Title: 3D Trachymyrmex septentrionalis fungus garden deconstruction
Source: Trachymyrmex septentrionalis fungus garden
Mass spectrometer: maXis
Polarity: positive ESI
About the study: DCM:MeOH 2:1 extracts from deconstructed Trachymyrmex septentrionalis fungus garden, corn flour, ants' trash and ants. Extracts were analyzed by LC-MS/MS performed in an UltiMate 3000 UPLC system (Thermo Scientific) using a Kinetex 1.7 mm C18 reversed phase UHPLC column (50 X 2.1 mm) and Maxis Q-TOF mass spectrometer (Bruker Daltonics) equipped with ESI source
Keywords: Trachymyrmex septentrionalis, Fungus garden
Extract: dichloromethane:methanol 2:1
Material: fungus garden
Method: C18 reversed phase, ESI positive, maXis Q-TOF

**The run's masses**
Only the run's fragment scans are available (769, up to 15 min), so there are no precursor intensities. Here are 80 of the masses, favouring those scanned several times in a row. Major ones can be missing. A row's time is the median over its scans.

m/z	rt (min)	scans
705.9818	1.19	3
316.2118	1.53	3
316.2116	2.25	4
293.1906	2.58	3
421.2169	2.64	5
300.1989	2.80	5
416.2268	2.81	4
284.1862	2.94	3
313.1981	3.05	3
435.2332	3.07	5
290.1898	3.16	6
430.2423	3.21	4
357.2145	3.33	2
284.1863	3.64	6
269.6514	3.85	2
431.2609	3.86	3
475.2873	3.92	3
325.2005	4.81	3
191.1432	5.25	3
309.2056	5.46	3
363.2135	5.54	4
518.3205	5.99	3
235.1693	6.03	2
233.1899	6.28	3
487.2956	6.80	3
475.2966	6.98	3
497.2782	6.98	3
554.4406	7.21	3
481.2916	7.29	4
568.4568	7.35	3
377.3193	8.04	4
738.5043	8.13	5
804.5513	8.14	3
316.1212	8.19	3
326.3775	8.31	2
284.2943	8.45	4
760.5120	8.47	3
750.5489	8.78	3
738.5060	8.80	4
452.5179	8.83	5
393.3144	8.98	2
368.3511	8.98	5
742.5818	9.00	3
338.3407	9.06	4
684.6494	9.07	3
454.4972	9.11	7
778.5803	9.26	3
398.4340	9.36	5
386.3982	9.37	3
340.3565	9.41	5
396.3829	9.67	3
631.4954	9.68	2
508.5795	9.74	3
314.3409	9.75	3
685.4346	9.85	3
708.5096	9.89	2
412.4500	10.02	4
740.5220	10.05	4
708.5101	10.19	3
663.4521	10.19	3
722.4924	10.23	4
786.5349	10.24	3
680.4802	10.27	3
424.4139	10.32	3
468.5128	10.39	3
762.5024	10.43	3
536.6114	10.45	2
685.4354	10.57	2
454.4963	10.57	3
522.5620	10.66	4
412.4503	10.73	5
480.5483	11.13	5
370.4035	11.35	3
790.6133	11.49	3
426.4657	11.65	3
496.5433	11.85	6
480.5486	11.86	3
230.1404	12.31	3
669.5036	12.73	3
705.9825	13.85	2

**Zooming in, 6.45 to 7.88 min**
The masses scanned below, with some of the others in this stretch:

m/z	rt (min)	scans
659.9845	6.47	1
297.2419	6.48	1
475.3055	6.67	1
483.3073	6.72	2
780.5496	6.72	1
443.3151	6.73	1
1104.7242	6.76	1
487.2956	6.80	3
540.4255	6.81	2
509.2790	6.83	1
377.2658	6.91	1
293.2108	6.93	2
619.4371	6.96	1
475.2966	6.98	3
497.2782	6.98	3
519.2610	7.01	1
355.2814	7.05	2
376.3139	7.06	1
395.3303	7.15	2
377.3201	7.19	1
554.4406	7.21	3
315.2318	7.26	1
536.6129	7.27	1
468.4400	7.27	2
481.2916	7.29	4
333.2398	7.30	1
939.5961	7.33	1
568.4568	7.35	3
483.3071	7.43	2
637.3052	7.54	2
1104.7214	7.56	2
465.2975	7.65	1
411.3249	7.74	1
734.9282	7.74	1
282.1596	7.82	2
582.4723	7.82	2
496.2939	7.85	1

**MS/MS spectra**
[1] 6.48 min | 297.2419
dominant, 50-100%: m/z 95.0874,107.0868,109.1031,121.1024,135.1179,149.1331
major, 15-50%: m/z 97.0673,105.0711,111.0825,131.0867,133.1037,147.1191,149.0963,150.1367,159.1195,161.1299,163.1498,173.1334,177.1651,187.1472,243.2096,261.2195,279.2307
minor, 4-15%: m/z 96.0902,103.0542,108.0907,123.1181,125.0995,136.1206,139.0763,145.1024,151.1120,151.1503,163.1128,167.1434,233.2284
Tentatively the lipid FA 18:2;O (C18H32O3, [M+H]+). A better scan would help confirm this.
Peaks: 103.0542 = C8H7+; 105.0711 = C8H9+; 107.0868 = C8H11+ loss of C10H22O3; 121.1024 = C9H13+ loss of C9H20O3; 123.1181 = C9H15+ loss of C9H18O3; 131.0867 = C10H11+; 135.1179 = C10H15+ loss of C8H18O3; 139.0763 = C8H11O2+ loss of C10H22O; 145.1024 = C11H13+; 149.0963 = C10H13O+; 149.1331 = C11H17+ loss of C7H16O3; 151.1120 = C10H15O+ loss of C8H18O2; 163.1128 = C11H15O+; 163.1498 = C12H19+ loss of C6H14O3; 167.1434 = C11H19O+ loss of C7H14O2; 177.1651 = C13H21+ loss of C5H12O3; 233.2284 = C17H29+ loss of CH2O2 + H2O

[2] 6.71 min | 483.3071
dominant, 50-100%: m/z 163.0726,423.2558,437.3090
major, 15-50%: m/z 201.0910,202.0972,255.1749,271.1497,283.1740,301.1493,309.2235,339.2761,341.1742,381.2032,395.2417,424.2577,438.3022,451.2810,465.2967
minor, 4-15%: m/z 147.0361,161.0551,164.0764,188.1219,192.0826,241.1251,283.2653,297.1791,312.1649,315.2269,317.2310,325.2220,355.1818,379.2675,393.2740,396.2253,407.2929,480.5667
Precursor loses H2O to 465.2967, CH4O to 451.2810.

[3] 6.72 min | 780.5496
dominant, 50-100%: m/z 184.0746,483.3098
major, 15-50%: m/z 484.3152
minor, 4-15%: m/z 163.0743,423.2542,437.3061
phosphatidylcholine; PC 36:5; C44H78NO8P; [M+H]+.
Peaks: 184.0746 = C5H15NO4P+; 437.3061 = C22H46O6P+; 483.3098 = C23H48O8P+

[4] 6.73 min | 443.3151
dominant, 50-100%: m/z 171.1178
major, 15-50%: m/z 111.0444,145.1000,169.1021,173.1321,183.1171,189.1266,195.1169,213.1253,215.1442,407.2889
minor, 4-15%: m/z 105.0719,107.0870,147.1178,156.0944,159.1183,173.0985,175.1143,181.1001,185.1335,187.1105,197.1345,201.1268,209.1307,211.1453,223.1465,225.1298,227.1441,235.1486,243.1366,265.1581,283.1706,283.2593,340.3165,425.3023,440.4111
Ion formula C28H43O4+; adduct and structure open.
Peaks: 107.0870 = C8H11+; 111.0444 = C6H7O2+; 147.1178 = C11H15+; 156.0944 = C12H12+•; 159.1183 = C12H15+; 169.1021 = C13H13+; 171.1178 = C13H15+; 173.1321 = C13H17+; 183.1171 = C14H15+; 185.1335 = C14H17+; 195.1169 = C15H15+; 197.1345 = C15H17+; 201.1268 = C14H17O+; 215.1442 = C15H19O+; 227.1441 = C16H19O+; 235.1486 = C18H19+; 283.1706 = C19H23O2+ loss of C9H20O2

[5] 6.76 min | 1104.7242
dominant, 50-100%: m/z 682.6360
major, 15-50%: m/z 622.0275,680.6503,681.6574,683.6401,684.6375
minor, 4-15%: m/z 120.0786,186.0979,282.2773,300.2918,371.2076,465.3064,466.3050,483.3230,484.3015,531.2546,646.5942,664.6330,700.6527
Tentatively MIPC-D (C24), CCCCCCCCCCCCCCCCCCCCCC(O)C(O)C(=O)NC(COP(=O)(O)OC1C(O)C(O)C(O)C(O)C1OC1OC(CO)C(O)C(O)C1O)C(O)C(O)CCCCCCCCCCCCCC or a related isomer (C54H106NO19P, [M+H]+).
Peaks: 300.2918 = C18H38NO2+; 371.2076 = C19H31O7+; 465.3064 = C23H45O9+; 466.3050 = C22H44NO9+; 483.3230 = C27H48O5P+; 646.5942 = C38H81NO4P+; 682.6360 = C42H84NO5+
Ranked candidates for C54H106NO19P [M+H]+: 0.16 MIPC-D (C24), CCCCCCCCCCCCCCCCCCCCCC(O)C(O)C(=O)NC(COP(=O)(O)OC1C(O)C(O)C(O)C(O)C1OC1OC(CO)C(O)C(O)C1O)C(O)C(O)CCCCCCCCCCCCCC; 0.84 none of these

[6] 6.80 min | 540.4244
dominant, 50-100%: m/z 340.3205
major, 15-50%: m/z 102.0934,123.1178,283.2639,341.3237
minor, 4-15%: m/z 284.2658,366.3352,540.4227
Ion C31H58NO6+, likely [M+H]+ of C31H57NO6; structure open. Class: Fatty Acyls.
Peaks: 123.1178 = C9H15+; 283.2639 = C18H35O2+; 340.3205 = C21H42NO2+; 540.4227 = C31H58NO6+ precursor
Ranked candidates for C31H57NO6 [M+H]+: 0.23 CCCCCCCCCCCCCCCC(=O)OCCN1C(C)(C)CC(OC(=O)CCC(=O)O)CC1(C)C (in silico); 0.77 none of these

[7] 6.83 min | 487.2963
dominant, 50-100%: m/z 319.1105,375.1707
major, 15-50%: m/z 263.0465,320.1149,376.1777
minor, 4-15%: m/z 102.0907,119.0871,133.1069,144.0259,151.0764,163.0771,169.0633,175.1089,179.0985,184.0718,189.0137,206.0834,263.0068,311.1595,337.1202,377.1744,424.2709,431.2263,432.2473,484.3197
Best ion formula, uncertain: C29H44O4P+. A better scan would help confirm this.

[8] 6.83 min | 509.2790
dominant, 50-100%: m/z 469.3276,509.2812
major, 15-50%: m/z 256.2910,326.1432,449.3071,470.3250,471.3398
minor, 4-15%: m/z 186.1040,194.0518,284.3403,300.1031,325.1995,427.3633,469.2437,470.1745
Best ion formula, uncertain: C29H43NaO4P+. Another ion of the same compound would help confirm this.

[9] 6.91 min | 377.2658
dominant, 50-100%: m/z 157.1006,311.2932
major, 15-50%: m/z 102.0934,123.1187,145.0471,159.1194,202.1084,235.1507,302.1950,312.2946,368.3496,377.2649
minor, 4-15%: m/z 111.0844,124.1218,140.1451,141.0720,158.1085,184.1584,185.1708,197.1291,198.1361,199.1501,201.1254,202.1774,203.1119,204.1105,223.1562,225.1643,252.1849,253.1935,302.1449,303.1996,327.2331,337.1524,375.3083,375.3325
Ion formula C21H38NaO4+; adduct and structure open. Another ion of the same compound would help confirm this. Some main peaks are unassigned, so the spectrum may be mixed.

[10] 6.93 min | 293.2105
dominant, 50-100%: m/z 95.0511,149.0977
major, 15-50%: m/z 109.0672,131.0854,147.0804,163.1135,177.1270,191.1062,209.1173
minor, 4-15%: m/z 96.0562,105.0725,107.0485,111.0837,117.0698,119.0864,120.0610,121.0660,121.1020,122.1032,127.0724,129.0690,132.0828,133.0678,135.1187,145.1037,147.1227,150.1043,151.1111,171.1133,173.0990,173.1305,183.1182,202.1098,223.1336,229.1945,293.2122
Ion formula C18H29O3+; adduct and structure open.
Peaks: 107.0485 = C7H7O+ loss of C11H22O2; 117.0698 = C9H9+ loss of C9H20O3; 119.0864 = C9H11+ loss of C9H18O3; 121.0660 = C8H9O+ loss of C10H20O2; 121.1020 = C9H13+ loss of C9H16O3; 131.0854 = C10H11+ loss of C8H18O3; 147.0804 = C10H11O+ loss of C8H18O2; 149.0977 = C10H13O+ loss of C8H16O2; 177.1270 = C12H17O+ loss of C6H12O2; 191.1062 = C12H15O2+ loss of C6H14O; 209.1173 = C12H17O3+ loss of C6H12; 223.1336 = C13H19O3+ loss of C5H10; 229.1945 = C17H25+ loss of CH2O2 + H2O; 293.2122 = C18H29O3+ precursor

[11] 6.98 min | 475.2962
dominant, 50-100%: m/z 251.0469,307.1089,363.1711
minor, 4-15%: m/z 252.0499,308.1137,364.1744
Ion C28H44O4P+, likely [M+H]+ of C28H43O4P; structure open. Class: Organic phosphoric acids and derivatives.
Peaks: 251.0469 = C12H12O4P+; 307.1089 = C16H20O4P+ loss of C12H24; 363.1711 = C20H28O4P+ loss of C8H16

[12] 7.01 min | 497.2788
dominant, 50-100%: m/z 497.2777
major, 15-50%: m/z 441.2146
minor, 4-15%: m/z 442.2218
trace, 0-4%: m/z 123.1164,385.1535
Comes out with scan 11, and the two masses fit one molecule, C28H43O4P, as [M+H]+ there and [M+Na]+ here. Without that clue: Best ion formula, uncertain: C24H41N4O5S+. A better scan would help confirm this.

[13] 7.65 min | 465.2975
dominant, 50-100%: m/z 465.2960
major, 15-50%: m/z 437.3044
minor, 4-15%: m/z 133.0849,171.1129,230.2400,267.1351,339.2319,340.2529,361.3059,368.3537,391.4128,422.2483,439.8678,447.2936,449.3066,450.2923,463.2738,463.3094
Best ion formula, uncertain: C28H42NaO4+. Another ion of the same compound would help confirm this.

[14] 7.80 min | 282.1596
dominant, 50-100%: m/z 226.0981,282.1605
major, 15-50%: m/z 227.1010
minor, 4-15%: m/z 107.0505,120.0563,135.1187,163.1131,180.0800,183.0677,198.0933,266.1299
[M+H]+ of C17H19N3O; best candidate, uncertain: 2-(benzotriazol-2-yl)-6-tert-butyl-4-methylphenol, Cc1cc(-n2nc3ccccc3n2)c(O)c(C(C)(C)C)c1.
Peaks: 107.0505 = C7H7O+ loss of C10H13N3; 120.0563 = C6H6N3+ loss of C11H14O; 163.1131 = C11H15O+ loss of C6H5N3; 183.0677 = C12H9NO+•; 198.0933 = C13H12NO+ loss of C4H8N2; 226.0981 = C13H12N3O+ loss of C4H8; 266.1299 = C16H16N3O+ loss of CH4; 282.1605 = C17H20N3O+ precursor
Ranked candidates for C17H19N3O [M+H]+: 0.54 2-(benzotriazol-2-yl)-6-tert-butyl-4-methylphenol, Cc1cc(-n2nc3ccccc3n2)c(O)c(C(C)(C)C)c1; 0.05 2-(benzotriazol-2-yl)-6-tert-butyl-3-methylphenol, Cc1ccc(C(C)(C)C)c(O)c1-n1nc2ccccc2n1; 0.03 2-(benzotriazol-2-yl)-4-tert-butyl-6-methylphenol, Cc1cc(C(C)(C)C)cc(-n2nc3ccccc3n2)c1O; 0.03 2-(benzotriazol-2-yl)-5-tert-butyl-4-methylphenol, Cc1cc(-n2nc3ccccc3n2)c(O)cc1C(C)(C)C; 0.35 none of these

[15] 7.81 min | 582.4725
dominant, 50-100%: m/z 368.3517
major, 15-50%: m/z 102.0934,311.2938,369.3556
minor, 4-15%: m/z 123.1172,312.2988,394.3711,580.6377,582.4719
Ion formula C34H64NO6+; adduct and structure open. A better scan would help confirm this.
Peaks: 123.1172 = C9H15+; 311.2938 = C20H39O2+; 368.3517 = C23H46NO2+; 394.3711 = C25H48NO2+ loss of C9H16O4; 582.4719 = C34H64NO6+ precursor

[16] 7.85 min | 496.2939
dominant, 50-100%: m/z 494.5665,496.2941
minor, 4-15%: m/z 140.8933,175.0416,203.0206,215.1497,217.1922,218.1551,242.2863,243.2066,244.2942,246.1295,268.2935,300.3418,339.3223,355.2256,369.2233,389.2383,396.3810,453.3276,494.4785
Best ion formula, uncertain: C28H44NNaO3P+. Another ion of the same compound would help confirm this.

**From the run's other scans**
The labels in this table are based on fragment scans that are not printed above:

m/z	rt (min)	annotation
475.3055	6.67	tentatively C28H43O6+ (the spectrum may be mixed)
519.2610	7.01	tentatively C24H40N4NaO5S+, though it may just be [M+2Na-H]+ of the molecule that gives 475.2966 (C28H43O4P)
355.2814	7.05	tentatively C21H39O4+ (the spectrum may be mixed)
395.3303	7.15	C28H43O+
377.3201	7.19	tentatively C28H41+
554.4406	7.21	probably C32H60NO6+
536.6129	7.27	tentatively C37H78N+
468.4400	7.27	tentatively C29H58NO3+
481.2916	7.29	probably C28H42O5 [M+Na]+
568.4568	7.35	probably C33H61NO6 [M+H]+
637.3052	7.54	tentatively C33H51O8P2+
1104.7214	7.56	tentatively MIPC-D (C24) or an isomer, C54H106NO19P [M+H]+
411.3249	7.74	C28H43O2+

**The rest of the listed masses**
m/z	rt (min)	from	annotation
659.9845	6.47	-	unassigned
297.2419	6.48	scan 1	tentatively FA 18:2;O, C18H32O3 [M+H]+
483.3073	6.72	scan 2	unassigned
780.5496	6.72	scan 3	PC 36:5, C44H78NO8P [M+H]+
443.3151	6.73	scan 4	C28H43O4+
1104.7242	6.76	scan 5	tentatively MIPC-D (C24) or an isomer, C54H106NO19P [M+H]+
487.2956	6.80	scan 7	tentatively C29H44O4P+
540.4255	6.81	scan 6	probably C31H57NO6 [M+H]+
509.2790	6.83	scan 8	tentatively C29H43NaO4P+
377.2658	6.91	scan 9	probably C21H38NaO4+ (the spectrum may be mixed)
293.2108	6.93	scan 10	C18H29O3+
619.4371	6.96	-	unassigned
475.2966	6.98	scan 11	probably C28H43O4P [M+H]+
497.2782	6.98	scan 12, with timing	tentatively C24H41N4O5S+, though it may just be [M+Na]+ of the molecule that gives 475.2966 (C28H43O4P)
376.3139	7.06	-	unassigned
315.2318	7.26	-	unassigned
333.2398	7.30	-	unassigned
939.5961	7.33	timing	probably [2M+Na]+ of the molecule that gives 481.2916 (C28H42O5)
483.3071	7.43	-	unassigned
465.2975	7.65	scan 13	tentatively C28H42NaO4+
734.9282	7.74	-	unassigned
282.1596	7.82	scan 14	tentatively 2-(benzotriazol-2-yl)-6-tert-butyl-4-methylphenol, C17H19N3O [M+H]+, usually a lab contaminant
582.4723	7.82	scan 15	probably C34H64NO6+
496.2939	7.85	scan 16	tentatively C28H44NNaO3P+

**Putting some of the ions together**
- At 7.29 min, 2 masses probably come from one molecule, C28H42O5: 481.2916 [M+Na]+ and 939.5961 [2M+Na]+.